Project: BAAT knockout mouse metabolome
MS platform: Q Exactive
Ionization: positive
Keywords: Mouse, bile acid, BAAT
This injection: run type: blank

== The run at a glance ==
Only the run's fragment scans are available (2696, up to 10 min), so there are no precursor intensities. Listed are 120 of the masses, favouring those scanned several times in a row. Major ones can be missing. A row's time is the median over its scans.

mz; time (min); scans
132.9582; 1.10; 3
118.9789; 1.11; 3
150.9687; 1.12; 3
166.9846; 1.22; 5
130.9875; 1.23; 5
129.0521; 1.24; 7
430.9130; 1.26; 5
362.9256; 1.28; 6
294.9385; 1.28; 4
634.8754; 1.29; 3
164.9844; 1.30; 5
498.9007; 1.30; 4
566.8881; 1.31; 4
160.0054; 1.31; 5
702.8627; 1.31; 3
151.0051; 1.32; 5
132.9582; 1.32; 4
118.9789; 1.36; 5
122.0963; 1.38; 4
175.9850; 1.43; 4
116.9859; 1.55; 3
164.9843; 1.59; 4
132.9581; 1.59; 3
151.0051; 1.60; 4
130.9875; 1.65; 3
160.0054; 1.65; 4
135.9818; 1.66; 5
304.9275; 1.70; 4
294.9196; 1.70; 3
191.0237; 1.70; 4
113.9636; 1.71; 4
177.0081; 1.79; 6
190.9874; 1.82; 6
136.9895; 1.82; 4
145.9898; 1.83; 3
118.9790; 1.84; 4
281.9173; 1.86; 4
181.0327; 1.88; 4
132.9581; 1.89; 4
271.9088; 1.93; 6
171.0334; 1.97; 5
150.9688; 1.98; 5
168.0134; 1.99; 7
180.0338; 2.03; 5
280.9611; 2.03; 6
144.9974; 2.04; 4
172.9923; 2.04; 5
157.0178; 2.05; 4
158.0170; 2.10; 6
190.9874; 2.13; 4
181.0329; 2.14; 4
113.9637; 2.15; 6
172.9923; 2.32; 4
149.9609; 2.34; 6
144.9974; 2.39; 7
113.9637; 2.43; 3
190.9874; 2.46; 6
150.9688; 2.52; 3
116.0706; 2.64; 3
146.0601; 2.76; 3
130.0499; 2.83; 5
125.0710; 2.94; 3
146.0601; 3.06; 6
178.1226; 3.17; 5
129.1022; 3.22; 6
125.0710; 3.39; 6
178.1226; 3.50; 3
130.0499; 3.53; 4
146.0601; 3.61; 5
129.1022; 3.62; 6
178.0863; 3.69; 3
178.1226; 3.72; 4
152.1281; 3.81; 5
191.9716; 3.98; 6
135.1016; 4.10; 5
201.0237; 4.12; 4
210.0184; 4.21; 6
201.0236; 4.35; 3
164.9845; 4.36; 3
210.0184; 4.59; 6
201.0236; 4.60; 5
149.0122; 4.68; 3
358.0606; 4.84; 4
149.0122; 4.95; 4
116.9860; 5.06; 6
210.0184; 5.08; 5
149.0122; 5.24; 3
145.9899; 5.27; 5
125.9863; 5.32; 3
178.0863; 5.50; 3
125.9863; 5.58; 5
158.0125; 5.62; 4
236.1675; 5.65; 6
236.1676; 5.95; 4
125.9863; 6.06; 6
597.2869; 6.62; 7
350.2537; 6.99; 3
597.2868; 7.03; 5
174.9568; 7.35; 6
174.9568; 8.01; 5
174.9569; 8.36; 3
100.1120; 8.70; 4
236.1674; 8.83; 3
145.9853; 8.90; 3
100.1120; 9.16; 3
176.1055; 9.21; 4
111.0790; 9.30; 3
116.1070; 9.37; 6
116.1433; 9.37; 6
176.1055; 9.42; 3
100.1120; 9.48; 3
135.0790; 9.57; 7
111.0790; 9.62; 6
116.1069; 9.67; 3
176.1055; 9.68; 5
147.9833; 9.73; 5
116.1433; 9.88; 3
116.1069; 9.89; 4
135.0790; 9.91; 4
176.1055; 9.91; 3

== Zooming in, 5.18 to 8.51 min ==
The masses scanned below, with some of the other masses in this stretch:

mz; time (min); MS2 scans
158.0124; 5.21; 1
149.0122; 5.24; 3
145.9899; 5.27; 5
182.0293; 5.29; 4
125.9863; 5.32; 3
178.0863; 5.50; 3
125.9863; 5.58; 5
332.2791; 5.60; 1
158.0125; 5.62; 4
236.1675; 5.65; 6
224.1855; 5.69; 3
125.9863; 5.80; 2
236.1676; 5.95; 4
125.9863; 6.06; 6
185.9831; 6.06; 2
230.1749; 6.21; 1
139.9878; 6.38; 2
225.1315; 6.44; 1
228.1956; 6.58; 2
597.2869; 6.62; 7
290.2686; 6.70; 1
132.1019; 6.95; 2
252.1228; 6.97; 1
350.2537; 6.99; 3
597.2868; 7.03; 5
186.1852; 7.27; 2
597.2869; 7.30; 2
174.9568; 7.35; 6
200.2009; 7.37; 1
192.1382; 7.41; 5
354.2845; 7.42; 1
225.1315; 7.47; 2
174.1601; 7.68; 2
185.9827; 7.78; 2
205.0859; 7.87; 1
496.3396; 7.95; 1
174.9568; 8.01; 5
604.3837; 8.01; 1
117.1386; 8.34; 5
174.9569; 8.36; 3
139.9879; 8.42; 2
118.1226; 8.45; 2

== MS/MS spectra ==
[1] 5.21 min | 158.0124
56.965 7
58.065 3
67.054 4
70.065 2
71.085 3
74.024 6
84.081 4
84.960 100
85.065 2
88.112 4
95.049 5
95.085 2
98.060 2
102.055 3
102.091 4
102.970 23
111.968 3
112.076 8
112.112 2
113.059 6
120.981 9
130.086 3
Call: Reads as inorganic or metal-containing ion. Confidence 0.80.

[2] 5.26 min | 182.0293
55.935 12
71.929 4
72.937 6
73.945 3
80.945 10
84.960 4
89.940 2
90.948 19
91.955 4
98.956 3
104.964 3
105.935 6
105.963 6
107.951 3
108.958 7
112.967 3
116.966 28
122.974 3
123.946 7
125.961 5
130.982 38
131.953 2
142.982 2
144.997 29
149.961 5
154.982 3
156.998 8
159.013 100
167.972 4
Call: Reads as inorganic or metal-containing ion. Confidence 0.80.

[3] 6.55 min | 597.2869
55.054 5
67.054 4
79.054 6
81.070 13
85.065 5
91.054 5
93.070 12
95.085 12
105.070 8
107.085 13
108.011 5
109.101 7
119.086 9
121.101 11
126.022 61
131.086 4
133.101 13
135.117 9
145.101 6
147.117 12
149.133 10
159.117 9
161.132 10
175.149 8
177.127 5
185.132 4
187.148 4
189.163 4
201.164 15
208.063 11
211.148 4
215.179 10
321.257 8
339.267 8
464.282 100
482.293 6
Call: Composition C26H49N2O9S2+; not identified further. Confidence 0.99. Class: Steroids and steroid derivatives.
Peak formulas, by exact mass:
55.054 C4H7+
67.054 C5H7+
79.054 C6H7+
81.070 C6H9+
85.065 C5H9O+
91.054 C7H7+
93.070 C7H9+
95.085 C7H11+
105.070 C8H9+
107.085 C8H11+
108.011 C2H6NO2S+
109.101 C8H13+
119.086 C9H11+
121.101 C9H13+
126.022 C2H8NO3S+
131.086 C10H11+
133.101 C10H13+
135.117 C10H15+
145.101 C11H13+
147.117 C11H15+
149.133 C11H17+
159.117 C12H15+
161.132 C12H17+
175.149 C13H19+
177.127 C12H17O+
187.148 C14H19+
189.163 C14H21+
201.164 C15H21+
215.179 C16H23+
339.267 C24H35O+

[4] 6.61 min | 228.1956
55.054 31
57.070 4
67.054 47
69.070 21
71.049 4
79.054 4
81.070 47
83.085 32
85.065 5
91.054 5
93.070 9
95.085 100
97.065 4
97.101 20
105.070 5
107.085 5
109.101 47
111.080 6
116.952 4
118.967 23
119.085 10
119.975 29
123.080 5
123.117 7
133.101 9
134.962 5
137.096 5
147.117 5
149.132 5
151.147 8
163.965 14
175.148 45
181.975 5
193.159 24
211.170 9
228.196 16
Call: Composition C13H26NO2+; not identified further. Confidence 0.99.
Peak formulas, by exact mass:
55.054 C4H7+
57.070 C4H9+
67.054 C5H7+
69.070 C5H9+
81.070 C6H9+
83.085 C6H11+
85.065 C5H9O+
91.054 C7H7+
93.070 C7H9+
95.085 C7H11+
97.065 C6H9O+
97.101 C7H13+
105.070 C8H9+
107.085 C8H11+
109.101 C8H13+
111.080 C7H11O+
119.085 C9H11+
123.080 C8H11O+
123.117 C9H15+
133.101 C10H13+
147.117 C11H15+
149.132 C11H17+
151.147 C11H19+
175.148 C13H19+
193.159 C13H21O+
211.170 C13H23O2+
228.196 precursor

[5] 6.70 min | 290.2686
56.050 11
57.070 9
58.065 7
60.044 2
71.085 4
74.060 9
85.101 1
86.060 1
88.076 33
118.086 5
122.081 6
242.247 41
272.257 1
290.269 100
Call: Composition C16H36NO3+; not identified further. Confidence 0.99. Class: Organonitrogen compounds.
Peak formulas, by exact mass:
56.050 C3H6N+
57.070 C4H9+
58.065 C3H8N+
60.044 C2H6NO+
71.085 C5H11+
74.060 C3H8NO+
88.076 C4H10NO+
118.086 C5H12NO2+
122.081 C4H12NO3+
242.247 C15H32NO+
290.269 precursor

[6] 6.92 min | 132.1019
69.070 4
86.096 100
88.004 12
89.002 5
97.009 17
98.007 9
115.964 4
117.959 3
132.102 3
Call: Likely formula C6H13NO2 ([M+H]+, ion C6H14NO2+). Confidence 1.00.
Possible structures for C6H13NO2 [M+H]+ (probability):
Leucine, CC(C)CC(N)C(=O)O, p=13%
Isoleucine, CCC(C)C(N)C(=O)O, p=6%
Norleucine, CCCCC(N)C(=O)O, p=4%
not listed, p=77%
Peak formulas, by exact mass:
86.096 C5H12N+
132.102 precursor

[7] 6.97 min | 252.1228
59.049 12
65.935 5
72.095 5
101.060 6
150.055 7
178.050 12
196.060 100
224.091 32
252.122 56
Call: Composition C13H18NO4+; not identified further. Confidence 0.99. Class: Pyridines and derivatives.
Peak formulas, by exact mass:
59.049 C3H7O+
101.060 C5H9O2+
150.055 C8H8NO2+
178.050 C9H8NO3+
196.060 C9H10NO4+
224.091 C11H14NO4+
252.122 precursor

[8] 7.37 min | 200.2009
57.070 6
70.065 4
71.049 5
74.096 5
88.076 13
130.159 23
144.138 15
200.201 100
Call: Likely formula C12H25NO ([M+H]+, ion C12H26NO+). Confidence 0.99.
Possible structures for C12H25NO [M+H]+ (probability):
N,N-dibutylbutanamide, CCCCN(CCCC)C(=O)CCC, p=47%
not listed, p=53%
Peak formulas, by exact mass:
57.070 C4H9+
70.065 C4H8N+
71.049 C4H7O+
74.096 C4H12N+
88.076 C4H10NO+
130.159 C8H20N+
144.138 C8H18NO+
200.201 precursor

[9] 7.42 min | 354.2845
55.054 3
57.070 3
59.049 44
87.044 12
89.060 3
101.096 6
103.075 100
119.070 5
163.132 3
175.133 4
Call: Likely formula C17H36O6 ([M+NH4]+, ion C17H40NO6+). Confidence 0.95. Class: Organooxygen compounds.
Possible structures for C17H36O6 [M+NH4]+ (probability):
CCCCOCCOCCOCOCCOCCOCCCC, p=42%
not listed, p=58%
Peak formulas, by exact mass:
59.049 C3H7O+
87.044 C4H7O2+
101.096 C6H13O+
103.075 C5H11O2+
119.070 C5H11O3+
175.133 C9H19O3+

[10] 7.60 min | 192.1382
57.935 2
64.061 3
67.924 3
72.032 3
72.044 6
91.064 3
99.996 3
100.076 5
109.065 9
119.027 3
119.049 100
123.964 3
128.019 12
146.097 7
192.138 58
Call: Composition C12H18NO+; not identified further. Confidence 1.00.
Peak formulas, by exact mass:
72.044 C3H6NO+
100.076 C5H10NO+
109.065 C7H9O+
119.049 C8H7O+
146.097 C10H12N+
192.138 precursor

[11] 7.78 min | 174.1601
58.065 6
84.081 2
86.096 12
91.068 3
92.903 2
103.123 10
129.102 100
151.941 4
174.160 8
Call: Composition C8H20N3O+; not identified further. Confidence 1.00.
Possible structures for C8H19N3O [M+H]+ (probability):
1-[3-(dimethylamino)propyl]-3-ethylurea, CCNC(=O)NCCCN(C)C, p=20%
not listed, p=80%
Peak formulas, by exact mass:
58.065 C3H8N+
86.096 C5H12N+
103.123 C5H15N2+
129.102 C6H13N2O+
174.160 precursor

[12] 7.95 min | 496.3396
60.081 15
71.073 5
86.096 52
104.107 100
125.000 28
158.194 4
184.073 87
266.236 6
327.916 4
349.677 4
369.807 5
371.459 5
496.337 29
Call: Level 3: LPC 16:0 | C24H50NO7P | [M+H]+.
Peak formulas, by exact mass:
60.081 C3H10N+
86.096 C5H12N+
104.107 C5H14NO+
125.000 C2H6O4P+
184.073 C5H15NO4P+
496.337 precursor

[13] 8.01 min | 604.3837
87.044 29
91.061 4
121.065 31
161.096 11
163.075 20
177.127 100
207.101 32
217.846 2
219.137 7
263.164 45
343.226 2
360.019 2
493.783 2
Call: [M+NH4]+ of C34H50O8: Cc1cc(CCC(=O)OCCOCCOCCOC(=O)CCc2cc(C)c(O)c(C(C)(C)C)c2)cc(C(C)(C)C)c1O, or an isomer much like it. Confidence 0.93. Class: Benzene and substituted derivatives.
Possible structures for C34H50O8 [M+NH4]+ (probability):
Cc1cc(CCC(=O)OCCOCCOCCOC(=O)CCc2cc(C)c(O)c(C(C)(C)C)c2)cc(C(C)(C)C)c1O, p=42%
not listed, p=58%
Peak formulas, by exact mass:
87.044 C4H7O2+
121.065 C8H9O+
161.096 C11H13O+
163.075 C10H11O2+
177.127 C12H17O+
207.101 C12H15O3+
219.137 C14H19O2+
263.164 C16H23O3+

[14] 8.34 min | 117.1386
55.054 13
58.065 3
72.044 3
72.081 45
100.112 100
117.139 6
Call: Likely formula C6H16N2 ([M+H]+, ion C6H17N2+). Confidence 0.99.
Peak formulas, by exact mass:
55.054 C4H7+
72.081 C4H10N+
100.112 C6H14N+
117.139 precursor

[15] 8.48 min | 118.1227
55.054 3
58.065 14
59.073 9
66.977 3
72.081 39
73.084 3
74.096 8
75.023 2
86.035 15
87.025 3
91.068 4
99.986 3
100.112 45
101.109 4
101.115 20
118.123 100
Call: Likely formula C6H15NO ([M+H]+, ion C6H16NO+). Confidence 0.96.
Possible structures for C6H15NO [M+H]+ (probability):
N,N-Diethylethanolamine, CCN(CC)CCO, p=37%
3-(ethylamino)butan-2-ol, CCNC(C)C(C)O, p=7%
not listed, p=56%
Peak formulas, by exact mass:
55.054 C4H7+
58.065 C3H8N+
72.081 C4H10N+
74.096 C4H12N+
100.112 C6H14N+
118.123 precursor

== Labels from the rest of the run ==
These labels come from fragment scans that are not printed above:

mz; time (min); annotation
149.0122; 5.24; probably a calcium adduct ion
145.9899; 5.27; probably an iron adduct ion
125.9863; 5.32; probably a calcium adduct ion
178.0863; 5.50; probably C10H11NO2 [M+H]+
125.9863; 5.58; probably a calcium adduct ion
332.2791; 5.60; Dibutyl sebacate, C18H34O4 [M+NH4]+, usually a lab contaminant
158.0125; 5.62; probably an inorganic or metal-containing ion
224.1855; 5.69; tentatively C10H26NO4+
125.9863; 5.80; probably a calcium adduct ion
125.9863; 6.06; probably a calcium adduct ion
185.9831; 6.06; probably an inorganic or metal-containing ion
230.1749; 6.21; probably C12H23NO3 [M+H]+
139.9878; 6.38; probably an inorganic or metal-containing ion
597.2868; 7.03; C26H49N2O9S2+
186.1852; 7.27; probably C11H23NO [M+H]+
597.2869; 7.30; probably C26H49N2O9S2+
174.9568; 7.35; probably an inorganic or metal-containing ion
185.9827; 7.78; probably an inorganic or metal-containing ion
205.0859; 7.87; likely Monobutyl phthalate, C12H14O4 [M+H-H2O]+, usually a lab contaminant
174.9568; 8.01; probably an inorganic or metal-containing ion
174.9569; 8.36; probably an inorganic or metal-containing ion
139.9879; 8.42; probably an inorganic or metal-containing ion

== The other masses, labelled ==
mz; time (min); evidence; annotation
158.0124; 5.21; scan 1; probably an inorganic or metal-containing ion
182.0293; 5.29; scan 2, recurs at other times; probably an inorganic or metal-containing ion (perhaps background, or a peak's tail)
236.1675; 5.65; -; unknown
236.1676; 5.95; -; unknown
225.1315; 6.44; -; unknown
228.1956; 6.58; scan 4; C13H26NO2+
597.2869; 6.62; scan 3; C26H49N2O9S2+
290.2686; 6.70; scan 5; C16H36NO3+
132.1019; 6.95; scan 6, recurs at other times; probably C6H13NO2 [M+H]+ (perhaps background, or a peak's tail)
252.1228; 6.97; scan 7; C13H18NO4+
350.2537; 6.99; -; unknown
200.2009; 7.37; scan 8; probably C12H25NO [M+H]+
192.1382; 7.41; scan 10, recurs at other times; C12H18NO+ (perhaps background, or a peak's tail)
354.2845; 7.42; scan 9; probably C17H36O6 [M+NH4]+
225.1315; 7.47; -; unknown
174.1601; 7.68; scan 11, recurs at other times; C8H20N3O+ (perhaps background, or a peak's tail)
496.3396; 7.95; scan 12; LPC 16:0, C24H50NO7P [M+H]+
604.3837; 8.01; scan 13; Cc1cc(CCC(=O)OCCOCCOCCOC(=O)CCc2cc(C)c(O)c(C(C)(C)C)c2)cc(C(C)(C)C)c1O or an isomer, C34H50O8 [M+NH4]+, usually a lab contaminant
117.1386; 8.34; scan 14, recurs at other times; probably C6H16N2 [M+H]+ (perhaps background, or a peak's tail)
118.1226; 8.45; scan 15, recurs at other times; probably C6H15NO [M+H]+ (perhaps background, or a peak's tail)